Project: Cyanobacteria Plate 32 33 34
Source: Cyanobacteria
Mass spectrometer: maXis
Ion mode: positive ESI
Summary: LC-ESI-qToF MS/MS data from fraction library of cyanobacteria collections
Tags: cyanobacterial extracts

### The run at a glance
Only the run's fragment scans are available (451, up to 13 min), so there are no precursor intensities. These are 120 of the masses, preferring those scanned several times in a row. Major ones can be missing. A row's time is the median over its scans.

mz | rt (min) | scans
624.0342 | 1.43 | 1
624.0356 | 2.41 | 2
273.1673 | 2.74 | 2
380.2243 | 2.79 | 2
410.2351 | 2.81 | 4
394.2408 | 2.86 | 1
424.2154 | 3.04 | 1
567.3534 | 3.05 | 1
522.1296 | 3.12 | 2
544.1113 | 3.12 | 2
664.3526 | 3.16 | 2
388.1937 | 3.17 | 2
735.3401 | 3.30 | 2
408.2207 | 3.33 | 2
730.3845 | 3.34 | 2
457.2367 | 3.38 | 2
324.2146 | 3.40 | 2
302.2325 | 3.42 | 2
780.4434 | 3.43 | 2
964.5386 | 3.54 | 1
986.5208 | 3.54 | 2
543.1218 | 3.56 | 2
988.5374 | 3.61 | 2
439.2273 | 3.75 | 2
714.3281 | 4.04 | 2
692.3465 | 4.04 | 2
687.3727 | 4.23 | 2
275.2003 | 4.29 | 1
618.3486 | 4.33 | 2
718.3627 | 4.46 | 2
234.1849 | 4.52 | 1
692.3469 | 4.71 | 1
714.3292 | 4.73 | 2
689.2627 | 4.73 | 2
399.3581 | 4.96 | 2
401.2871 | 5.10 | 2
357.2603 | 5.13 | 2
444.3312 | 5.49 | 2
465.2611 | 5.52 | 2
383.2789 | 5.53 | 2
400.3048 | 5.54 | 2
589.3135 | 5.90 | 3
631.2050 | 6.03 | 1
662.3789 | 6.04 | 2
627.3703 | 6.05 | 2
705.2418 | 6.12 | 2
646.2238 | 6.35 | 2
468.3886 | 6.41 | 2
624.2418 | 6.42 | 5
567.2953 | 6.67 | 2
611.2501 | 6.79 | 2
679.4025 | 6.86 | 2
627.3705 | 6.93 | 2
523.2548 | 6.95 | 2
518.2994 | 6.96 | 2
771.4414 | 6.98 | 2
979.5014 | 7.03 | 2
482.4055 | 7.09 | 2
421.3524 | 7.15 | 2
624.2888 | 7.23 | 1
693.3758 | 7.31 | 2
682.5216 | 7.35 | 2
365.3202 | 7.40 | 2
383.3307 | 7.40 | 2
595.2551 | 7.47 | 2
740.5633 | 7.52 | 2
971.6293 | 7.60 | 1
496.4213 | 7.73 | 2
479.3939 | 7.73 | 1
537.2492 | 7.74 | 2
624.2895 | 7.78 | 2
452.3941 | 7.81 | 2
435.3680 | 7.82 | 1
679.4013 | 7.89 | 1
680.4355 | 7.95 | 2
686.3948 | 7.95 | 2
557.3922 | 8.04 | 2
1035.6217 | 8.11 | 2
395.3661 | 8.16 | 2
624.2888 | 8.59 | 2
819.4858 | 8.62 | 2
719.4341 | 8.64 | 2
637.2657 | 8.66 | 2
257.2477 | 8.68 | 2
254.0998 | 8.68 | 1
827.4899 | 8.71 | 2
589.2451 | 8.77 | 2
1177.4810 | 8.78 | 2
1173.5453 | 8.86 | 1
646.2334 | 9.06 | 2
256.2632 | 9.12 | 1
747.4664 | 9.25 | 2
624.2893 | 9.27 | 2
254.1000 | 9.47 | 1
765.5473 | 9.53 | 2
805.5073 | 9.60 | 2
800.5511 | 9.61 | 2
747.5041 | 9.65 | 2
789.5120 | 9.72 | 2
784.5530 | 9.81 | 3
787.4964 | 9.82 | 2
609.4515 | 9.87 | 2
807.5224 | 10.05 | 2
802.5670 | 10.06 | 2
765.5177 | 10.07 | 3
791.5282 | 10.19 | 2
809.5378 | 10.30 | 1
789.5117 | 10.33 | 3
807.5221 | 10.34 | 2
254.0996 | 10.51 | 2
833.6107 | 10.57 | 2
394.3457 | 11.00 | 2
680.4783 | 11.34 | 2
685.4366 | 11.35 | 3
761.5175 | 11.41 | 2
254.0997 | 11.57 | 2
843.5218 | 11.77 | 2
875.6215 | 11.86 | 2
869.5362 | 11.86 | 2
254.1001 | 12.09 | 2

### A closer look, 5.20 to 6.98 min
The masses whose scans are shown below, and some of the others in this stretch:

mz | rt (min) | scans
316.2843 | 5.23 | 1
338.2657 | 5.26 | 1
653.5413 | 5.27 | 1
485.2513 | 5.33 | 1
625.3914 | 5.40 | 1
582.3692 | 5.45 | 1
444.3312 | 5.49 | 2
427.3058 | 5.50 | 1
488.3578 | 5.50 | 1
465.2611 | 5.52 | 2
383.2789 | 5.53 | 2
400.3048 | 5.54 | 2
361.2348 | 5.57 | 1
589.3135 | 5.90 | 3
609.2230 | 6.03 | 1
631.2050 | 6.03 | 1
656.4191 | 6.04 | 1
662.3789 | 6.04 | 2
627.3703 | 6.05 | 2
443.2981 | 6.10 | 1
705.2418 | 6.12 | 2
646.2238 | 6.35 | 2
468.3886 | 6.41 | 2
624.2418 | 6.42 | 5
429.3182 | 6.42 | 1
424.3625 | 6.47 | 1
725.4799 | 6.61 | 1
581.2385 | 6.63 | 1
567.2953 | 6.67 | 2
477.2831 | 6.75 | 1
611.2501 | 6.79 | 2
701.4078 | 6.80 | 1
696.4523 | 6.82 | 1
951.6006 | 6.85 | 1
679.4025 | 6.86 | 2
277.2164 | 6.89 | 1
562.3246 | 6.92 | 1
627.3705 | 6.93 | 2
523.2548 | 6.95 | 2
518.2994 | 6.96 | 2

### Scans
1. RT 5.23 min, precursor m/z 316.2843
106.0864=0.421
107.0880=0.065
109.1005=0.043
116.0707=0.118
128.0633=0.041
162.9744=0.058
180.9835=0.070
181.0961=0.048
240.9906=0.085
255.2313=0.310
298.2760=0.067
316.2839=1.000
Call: [M+H]+ of C18H37NO3; probably N,N-bis(2-hydroxyethyl)tetradecanamide, CCCCCCCCCCCCCC(=O)N(CCO)CCO or a near isomer. Confidence 0.71. Likely class: Fatty Acyls.
Fragment ions:
106.0864 C4H12NO2+
109.1005 C8H13+
116.0707 C5H10NO2+
255.2313 C16H31O2+ (C2H7NO lost)
316.2839 C18H38NO3+ (precursor)

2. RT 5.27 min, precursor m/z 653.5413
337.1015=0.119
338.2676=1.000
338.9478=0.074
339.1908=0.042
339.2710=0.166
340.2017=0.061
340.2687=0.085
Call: Elutes with scan 1, and the two masses fit one molecule, C18H37NO3, as [M+H]+ there and [2M+Na]+ here. Tentatively N,N-bis(2-hydroxyethyl)tetradecanamide, CCCCCCCCCCCCCC(=O)N(CCO)CCO or a related isomer (C18H37NO3, [2M+Na]+). This ion alone may not settle the call. Confidence 0.58.

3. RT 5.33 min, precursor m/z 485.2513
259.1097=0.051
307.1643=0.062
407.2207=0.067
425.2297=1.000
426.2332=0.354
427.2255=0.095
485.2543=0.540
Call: Best ion formula, uncertain: C26H38NaO7+. Confidence 0.70.
Fragment ions:
425.2297 C24H34NaO5+ (C2H4O2 lost)
485.2543 C26H38NaO7+ (precursor)
Structure candidates for C26H38O7 [M+Na]+, most likely first:
COC1=C(OC)C(OC(C)=O)C(CC=C(C)CCC=C(C)CC2CC(C)C(=O)O2)C(C)C1=O: 15%
C=CC1(C)CCC2=C(C(OC(C)=O)CC3C(C)(COC(C)=O)CCC(O)C23C)C1OC(C)=O: 3%
none of these: 82%

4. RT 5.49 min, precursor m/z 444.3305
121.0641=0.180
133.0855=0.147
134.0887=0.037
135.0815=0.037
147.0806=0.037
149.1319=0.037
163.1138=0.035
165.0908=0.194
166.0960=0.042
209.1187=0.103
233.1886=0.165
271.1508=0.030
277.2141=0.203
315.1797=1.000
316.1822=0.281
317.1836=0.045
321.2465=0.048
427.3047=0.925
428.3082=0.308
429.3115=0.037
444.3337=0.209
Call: Likely CC(C)(C)CC(C)(C)c1ccc(OCCOCCOCCOCCOCCO)cc1 (C24H42O6, [M+NH4]+). Confidence 0.74.
Fragment ions:
121.0641 C8H9O+
165.0908 C10H13O2+
209.1187 C15H15N+•
233.1886 C16H25O+
315.1797 C16H27O6+
427.3047 C24H43O6+ (NH3 lost)
444.3337 C24H46NO6+ (precursor)
Structure candidates for C24H42O6 [M+NH4]+, most likely first:
CC(C)(C)CC(C)(C)c1ccc(OCCOCCOCCOCCOCCO)cc1: 74%
CCCCCC(C)(C)c1ccc(OCCOCCOCCOCCOCCO)cc1: 5%
none of these: 21%

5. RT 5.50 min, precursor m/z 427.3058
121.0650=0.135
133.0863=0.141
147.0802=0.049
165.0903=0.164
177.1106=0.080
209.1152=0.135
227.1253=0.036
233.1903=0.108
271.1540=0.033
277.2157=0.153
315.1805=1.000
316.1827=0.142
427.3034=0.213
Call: Comes out with scan 4, and the two masses fit one molecule, C24H42O6, as [M+NH4]+ there and [M+H]+ here. Likely CC(C)(C)CC(C)(C)c1ccc(OCCOCCOCCOCCOCCO)cc1 (C24H42O6, [M+H]+). Confidence 0.73.
Fragment ions:
121.0650 C8H9O+
147.0802 C10H11O+
165.0903 C10H13O2+
233.1903 C16H25O+
277.2157 C18H29O2+
315.1805 C16H27O6+
427.3034 C24H43O6+ (precursor)
Structure candidates for C24H42O6 [M+H]+, most likely first:
CC(C)(C)CC(C)(C)c1ccc(OCCOCCOCCOCCOCCO)cc1: 73%
none of these: 27%

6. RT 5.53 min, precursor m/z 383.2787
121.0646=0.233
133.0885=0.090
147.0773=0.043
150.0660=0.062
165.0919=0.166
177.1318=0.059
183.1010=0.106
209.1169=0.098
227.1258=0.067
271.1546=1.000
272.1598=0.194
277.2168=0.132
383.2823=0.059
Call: Likely Triton X-45(n=4), CC(C)(C)CC(C)(C)c1ccc(OCCOCCOCCOCCO)cc1 (C22H38O5, [M+H]+). Confidence 0.72. Likely class: Benzene and substituted derivatives.
Fragment ions:
121.0646 C8H9O+
165.0919 C10H13O2+
183.1010 C10H15O3+
209.1169 C12H17O3+
271.1546 C14H23O5+
277.2168 C18H29O2+
383.2823 C22H39O5+ (precursor)
Structure candidates for C22H38O5 [M+H]+, most likely first:
Triton X-45(n=4), CC(C)(C)CC(C)(C)c1ccc(OCCOCCOCCOCCO)cc1: 72%
none of these: 28%

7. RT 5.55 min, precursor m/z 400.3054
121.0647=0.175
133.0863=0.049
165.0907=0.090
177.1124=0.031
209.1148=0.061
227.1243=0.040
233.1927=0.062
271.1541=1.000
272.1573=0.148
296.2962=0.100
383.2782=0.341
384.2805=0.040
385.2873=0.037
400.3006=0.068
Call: Comes out with scan 6, and together they fit one molecule, C22H38O5, as [M+H]+ there and [M+NH4]+ here. [M+NH4]+ of C22H38O5; best candidate, uncertain: Triton X-45(n=4), CC(C)(C)CC(C)(C)c1ccc(OCCOCCOCCOCCO)cc1. Confidence 0.67. Likely class: Benzene and substituted derivatives.
Fragment ions:
121.0647 C8H9O+
165.0907 C10H13O2+
271.1541 C14H23O5+
296.2962 C19H38NO+
383.2782 C22H39O5+ (NH3 lost)
Structure candidates for C22H38O5 [M+NH4]+, most likely first:
Triton X-45(n=4), CC(C)(C)CC(C)(C)c1ccc(OCCOCCOCCOCCO)cc1: 67%
CCCCCC(C)(C)c1ccc(OCCOCCOCCOCCO)cc1: 3%
none of these: 30%

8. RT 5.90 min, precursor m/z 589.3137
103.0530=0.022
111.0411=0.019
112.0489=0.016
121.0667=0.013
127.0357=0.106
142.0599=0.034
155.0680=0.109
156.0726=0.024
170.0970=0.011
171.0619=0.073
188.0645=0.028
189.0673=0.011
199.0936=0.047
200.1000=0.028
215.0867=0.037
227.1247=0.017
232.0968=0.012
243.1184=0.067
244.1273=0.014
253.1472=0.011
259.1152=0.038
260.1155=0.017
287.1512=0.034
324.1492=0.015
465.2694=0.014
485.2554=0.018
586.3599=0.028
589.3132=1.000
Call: By mass alone: 170.0970 C12H12N+, 142.0599 C5H8N3O2+. Formula: undetermined. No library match.

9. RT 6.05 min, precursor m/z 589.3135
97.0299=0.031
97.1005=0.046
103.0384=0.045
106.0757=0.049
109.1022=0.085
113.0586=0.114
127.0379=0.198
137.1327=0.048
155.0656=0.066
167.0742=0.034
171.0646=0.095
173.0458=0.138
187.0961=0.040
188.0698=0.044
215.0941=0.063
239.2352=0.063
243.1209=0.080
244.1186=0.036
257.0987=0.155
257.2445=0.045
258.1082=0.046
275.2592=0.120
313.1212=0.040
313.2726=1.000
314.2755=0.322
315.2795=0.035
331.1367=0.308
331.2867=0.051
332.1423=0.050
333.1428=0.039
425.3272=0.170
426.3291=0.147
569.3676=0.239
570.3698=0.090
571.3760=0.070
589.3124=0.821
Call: Best ion formula, uncertain: C29H50O10P+. Confidence 0.66.
Fragment ions:
97.1005 C7H13+
103.0384 C4H7O3+
109.1022 C8H13+
113.0586 C6H9O2+
127.0379 C6H7O3+
137.1327 C10H17+
171.0646 C8H11O4+
187.0961 C9H15O4+
239.2352 C16H31O+
243.1209 C12H19O5+
275.2592 C16H35O3+
313.2726 C19H37O3+
425.3272 C25H45O5+
589.3124 C29H50O10P+ (precursor)

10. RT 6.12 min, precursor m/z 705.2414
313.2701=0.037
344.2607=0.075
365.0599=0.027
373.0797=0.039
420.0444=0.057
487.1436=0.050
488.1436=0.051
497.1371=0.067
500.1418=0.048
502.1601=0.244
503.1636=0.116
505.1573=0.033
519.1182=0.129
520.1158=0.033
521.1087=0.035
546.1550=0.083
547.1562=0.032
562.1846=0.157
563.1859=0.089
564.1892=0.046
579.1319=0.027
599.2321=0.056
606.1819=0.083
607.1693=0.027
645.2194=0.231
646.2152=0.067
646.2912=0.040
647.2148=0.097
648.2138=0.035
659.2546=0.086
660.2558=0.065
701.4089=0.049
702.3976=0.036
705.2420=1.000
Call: Losses from the precursor: C2H4O2 to 645.2194, C8H13NO5 to 502.1601. Formula: undetermined. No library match.

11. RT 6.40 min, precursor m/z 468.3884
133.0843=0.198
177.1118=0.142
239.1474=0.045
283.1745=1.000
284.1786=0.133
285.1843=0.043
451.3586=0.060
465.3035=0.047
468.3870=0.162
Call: Likely formula C24H50O7 ([M+NH4]+, ion C24H54NO7+). Confidence 0.93.
Fragment ions:
239.1474 C10H23O6+
283.1745 C12H27O7+
468.3870 C24H54NO7+ (precursor)

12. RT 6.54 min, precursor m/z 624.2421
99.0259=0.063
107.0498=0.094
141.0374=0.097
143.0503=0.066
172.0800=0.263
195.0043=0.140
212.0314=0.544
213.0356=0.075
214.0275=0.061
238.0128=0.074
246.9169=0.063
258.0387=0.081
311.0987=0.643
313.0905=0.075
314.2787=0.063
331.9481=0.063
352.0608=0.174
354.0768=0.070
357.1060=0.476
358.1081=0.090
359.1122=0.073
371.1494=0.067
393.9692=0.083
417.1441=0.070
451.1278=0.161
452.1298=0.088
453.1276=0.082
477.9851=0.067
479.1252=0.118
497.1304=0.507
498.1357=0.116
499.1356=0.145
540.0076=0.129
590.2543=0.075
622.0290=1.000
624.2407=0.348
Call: By mass alone: 107.0498 C7H7O+. Formula: undetermined. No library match.

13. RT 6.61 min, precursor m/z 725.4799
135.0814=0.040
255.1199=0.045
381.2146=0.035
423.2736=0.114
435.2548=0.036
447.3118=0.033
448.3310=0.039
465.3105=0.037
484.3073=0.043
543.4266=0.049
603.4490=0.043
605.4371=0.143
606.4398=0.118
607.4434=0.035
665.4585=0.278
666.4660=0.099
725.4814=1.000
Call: Losses from the precursor: C2H4O2 to 665.4585. By mass alone: 135.0814 C9H11O+. Formula: undetermined. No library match.

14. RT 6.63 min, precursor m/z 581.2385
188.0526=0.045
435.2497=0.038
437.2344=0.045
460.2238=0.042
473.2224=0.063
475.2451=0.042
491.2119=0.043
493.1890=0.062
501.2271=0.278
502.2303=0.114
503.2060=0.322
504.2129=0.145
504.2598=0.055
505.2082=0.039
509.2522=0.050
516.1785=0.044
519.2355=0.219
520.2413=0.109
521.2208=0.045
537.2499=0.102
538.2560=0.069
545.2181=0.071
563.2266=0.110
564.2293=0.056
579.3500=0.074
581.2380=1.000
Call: Losses from the precursor: H2O to 563.2266, 2 H2O to 545.2181, CO2 to 537.2499. Tentative formulas, best first: C31H34N4NaO6+ 0.11. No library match.

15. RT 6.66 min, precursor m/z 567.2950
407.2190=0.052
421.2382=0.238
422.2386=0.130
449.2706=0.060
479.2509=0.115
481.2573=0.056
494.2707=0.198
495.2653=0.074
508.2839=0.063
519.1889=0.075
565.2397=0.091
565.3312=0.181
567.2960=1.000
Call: Likely formula C34H38N4O4 ([M+H]+, ion C34H39N4O4+). Confidence 0.81. Likely class: Tetrapyrroles and derivatives. This scan alone may not settle the call.
Fragment ions:
407.2190 C26H31O4+
421.2382 C28H29N4+
481.2573 C30H33N4O2+ (C4H6O2 lost)
494.2707 C33H36NO3+ (CH3N3O lost)
495.2653 C32H35N2O3+ (C2H4N2O lost)
567.2960 C34H39N4O4+ (precursor)

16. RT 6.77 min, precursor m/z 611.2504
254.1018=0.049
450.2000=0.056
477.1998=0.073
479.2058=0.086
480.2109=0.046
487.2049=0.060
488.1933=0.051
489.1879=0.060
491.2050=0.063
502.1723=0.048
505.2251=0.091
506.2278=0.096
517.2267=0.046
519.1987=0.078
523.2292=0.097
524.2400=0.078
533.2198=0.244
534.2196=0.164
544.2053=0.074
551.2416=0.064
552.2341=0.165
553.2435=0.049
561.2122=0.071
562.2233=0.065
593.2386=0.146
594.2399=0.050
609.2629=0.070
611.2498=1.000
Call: Best ion formula, uncertain: C34H35N4O7+. Confidence 0.55.
Fragment ions:
254.1018 C12H16NO5+
450.2000 C25H28N3O5+
477.1998 C27H29N2O6+
480.2109 C26H30N3O6+
489.1879 C29H29O7+
502.1723 C28H26N2O7+•
506.2278 C28H32N3O6+
517.2267 C32H29N4O3+ (C2H6O4 lost)
519.1987 C28H29N3O7+•
533.2198 C32H29N4O4+ (C2H6O3 lost)
534.2196 C29H32N3O7+ (C5H3N lost)
544.2053 C30H30N3O7+ (C4H5N lost)
551.2416 C33H33N3O5+•
553.2435 C32H33N4O5+ (C2H2O2 lost)
561.2122 C33H29N4O5+
562.2233 C33H30N4O5+•
593.2386 C34H33N4O6+ (H2O lost)
611.2498 C34H35N4O7+ (precursor)
Structure candidates for C34H34N4O7 [M+H]+, most likely first:
CCC1=C(C)c2cc3nc(cc4[nH]c(c5c6[nH]c(cc1n2)c(C)c6C(=O)OC5=O)C(CCC(=O)OC)C4(C)O)C(C)=C3C(C)=O: 29%
none of these: 71%

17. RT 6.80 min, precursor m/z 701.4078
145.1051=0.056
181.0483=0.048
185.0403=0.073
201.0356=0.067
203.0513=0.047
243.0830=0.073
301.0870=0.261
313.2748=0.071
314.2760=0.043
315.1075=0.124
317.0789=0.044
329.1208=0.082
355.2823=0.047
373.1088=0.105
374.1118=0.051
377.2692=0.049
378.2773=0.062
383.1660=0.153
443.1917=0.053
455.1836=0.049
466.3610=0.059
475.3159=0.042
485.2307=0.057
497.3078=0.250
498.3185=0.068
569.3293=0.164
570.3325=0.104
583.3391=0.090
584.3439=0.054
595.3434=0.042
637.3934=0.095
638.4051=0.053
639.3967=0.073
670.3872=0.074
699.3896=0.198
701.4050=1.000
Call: Losses from the precursor: CH2O2 + H2O to 637.3934. Tentative formulas, best first: C41H54FN4O5+ 0.34. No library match.

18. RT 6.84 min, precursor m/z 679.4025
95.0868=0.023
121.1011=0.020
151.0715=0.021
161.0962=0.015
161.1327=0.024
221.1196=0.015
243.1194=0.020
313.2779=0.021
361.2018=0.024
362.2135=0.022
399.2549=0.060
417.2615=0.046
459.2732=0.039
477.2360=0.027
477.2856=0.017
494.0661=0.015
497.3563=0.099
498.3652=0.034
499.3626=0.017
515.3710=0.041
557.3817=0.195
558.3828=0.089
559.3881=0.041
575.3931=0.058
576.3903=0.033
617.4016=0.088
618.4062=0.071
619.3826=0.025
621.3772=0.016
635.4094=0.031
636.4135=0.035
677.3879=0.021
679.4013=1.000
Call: Likely formula C35H60O11 ([M+Na]+, ion C35H60NaO11+). Confidence 0.71.
Fragment ions:
121.1011 C9H13+
161.0962 C11H13O+
161.1327 C12H17+
243.1194 C10H20NaO5+
361.2018 C21H29O5+
459.2732 C25H40NaO6+
477.2360 C22H37O11+
477.2856 C27H41O7+
498.3652 C30H51NaO4+•
617.4016 C34H58NaO8+ (CH2O3 lost)
618.4062 C34H59NaO8+•
635.4094 C34H60NaO9+ (CO2 lost)
679.4013 C35H60NaO11+ (precursor)

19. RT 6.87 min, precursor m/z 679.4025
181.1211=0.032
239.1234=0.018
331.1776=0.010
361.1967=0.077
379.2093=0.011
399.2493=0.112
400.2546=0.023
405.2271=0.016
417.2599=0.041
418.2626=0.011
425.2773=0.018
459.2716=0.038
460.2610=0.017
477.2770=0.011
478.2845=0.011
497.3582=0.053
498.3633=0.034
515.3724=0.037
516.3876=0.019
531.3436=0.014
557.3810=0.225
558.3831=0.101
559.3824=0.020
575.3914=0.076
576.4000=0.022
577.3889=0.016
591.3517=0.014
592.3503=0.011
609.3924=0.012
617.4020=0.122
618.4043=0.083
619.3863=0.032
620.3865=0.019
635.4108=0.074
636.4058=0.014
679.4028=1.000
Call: Likely formula C35H60O11 ([M+Na]+, ion C35H60NaO11+). Confidence 0.72.
Fragment ions:
181.1211 C11H17O2+
399.2493 C23H36NaO4+
417.2599 C23H38NaO5+
459.2716 C25H40NaO6+
497.3582 C30H50NaO4+
617.4020 C34H58NaO8+ (CH2O3 lost)
619.3863 C35H55O9+
635.4108 C34H60NaO9+ (CO2 lost)
679.4028 C35H60NaO11+ (precursor)

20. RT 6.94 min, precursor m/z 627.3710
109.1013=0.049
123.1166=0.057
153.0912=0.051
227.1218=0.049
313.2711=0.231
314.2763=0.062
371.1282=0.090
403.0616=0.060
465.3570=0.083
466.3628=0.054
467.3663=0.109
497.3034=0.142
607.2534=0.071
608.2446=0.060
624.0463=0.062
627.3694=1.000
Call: By mass alone: 123.1166 C9H15+, 109.1013 C8H13+. Formula: undetermined. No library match.

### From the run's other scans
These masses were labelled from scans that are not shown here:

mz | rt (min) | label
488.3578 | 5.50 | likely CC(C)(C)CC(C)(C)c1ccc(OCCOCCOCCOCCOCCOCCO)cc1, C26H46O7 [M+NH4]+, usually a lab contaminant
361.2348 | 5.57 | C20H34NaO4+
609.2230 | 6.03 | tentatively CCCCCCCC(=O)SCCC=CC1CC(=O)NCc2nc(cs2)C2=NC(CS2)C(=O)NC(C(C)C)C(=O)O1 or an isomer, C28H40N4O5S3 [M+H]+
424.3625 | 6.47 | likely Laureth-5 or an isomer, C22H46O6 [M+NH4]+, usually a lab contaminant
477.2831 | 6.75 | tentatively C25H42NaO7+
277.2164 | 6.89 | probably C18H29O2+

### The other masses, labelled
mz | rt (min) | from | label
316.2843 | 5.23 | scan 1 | likely N,N-bis(2-hydroxyethyl)tetradecanamide or an isomer, C18H37NO3 [M+H]+, usually a lab contaminant
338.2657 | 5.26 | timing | probably [M+Na]+ of the molecule that gives 316.2843 (likely N,N-bis(2-hydroxyethyl)tetradecanamide or an isomer), usually a lab contaminant
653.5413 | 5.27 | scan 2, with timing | probably [2M+Na]+ of the molecule that gives 316.2843 (likely N,N-bis(2-hydroxyethyl)tetradecanamide or an isomer), usually a lab contaminant
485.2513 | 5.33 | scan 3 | tentatively C26H38NaO7+
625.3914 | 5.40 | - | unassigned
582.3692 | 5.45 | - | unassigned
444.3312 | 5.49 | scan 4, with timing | probably [M+NH4]+ of the molecule that gives 427.3058 (likely CC(C)(C)CC(C)(C)c1ccc(OCCOCCOCCOCCOCCO)cc1), usually a lab contaminant
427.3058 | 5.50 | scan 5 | likely CC(C)(C)CC(C)(C)c1ccc(OCCOCCOCCOCCOCCO)cc1, C24H42O6 [M+H]+, usually a lab contaminant
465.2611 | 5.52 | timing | probably [M+K]+ of the molecule that gives 427.3058 (likely CC(C)(C)CC(C)(C)c1ccc(OCCOCCOCCOCCOCCO)cc1), usually a lab contaminant
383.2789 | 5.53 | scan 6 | likely Triton X-45(n=4), C22H38O5 [M+H]+, usually a lab contaminant
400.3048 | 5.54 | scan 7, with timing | probably [M+NH4]+ of the molecule that gives 383.2789 (likely Triton X-45(n=4)), usually a lab contaminant
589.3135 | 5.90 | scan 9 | tentatively C29H50O10P+
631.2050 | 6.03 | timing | probably [M+Na]+ of the molecule that gives 609.2230 (C28H40N4O5S3)
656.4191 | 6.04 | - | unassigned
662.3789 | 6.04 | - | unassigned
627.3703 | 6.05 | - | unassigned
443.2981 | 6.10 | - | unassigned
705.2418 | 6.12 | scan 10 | unassigned
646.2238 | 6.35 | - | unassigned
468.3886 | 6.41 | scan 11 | probably C24H50O7 [M+NH4]+
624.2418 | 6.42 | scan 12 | unassigned
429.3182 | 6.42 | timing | probably [M+Na]+ of the molecule that gives 424.3625 (likely Laureth-5 or an isomer), usually a lab contaminant
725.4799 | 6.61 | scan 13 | unassigned
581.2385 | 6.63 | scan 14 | unassigned
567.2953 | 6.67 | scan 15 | probably C34H38N4O4 [M+H]+
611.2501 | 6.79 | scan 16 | tentatively C34H35N4O7+
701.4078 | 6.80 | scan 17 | unassigned
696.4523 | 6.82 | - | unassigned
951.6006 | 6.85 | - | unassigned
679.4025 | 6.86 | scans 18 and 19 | probably C35H60O11 [M+Na]+
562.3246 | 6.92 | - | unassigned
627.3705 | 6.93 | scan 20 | unassigned
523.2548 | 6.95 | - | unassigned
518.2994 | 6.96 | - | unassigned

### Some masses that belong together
- At 5.23 min, 3 masses probably come from one molecule, likely N,N-bis(2-hydroxyethyl)tetradecanamide or an isomer (C18H37NO3), usually a lab contaminant: 316.2843 [M+H]+, 338.2657 [M+Na]+ and 653.5413 [2M+Na]+.
- At 5.50 min, 3 masses probably come from one molecule, likely CC(C)(C)CC(C)(C)c1ccc(OCCOCCOCCOCCOCCO)cc1 (C24H42O6), usually a lab contaminant: 427.3058 [M+H]+, 444.3312 [M+NH4]+ and 465.2611 [M+K]+.
- At 5.53 min, 2 masses probably come from one molecule, likely Triton X-45(n=4) (C22H38O5), usually a lab contaminant: 383.2789 [M+H]+ and 400.3048 [M+NH4]+.
- At 6.03 min, 2 masses probably come from one molecule, tentatively CCCCCCCC(=O)SCCC=CC1CC(=O)NCc2nc(cs2)C2=NC(CS2)C(=O)NC(C(C)C)C(=O)O1 or an isomer (C28H40N4O5S3): 609.2230 [M+H]+ and 631.2050 [M+Na]+.
- At 6.47 min, 2 masses probably come from one molecule, likely Laureth-5 or an isomer (C22H46O6), usually a lab contaminant: 424.3625 [M+NH4]+ and 429.3182 [M+Na]+.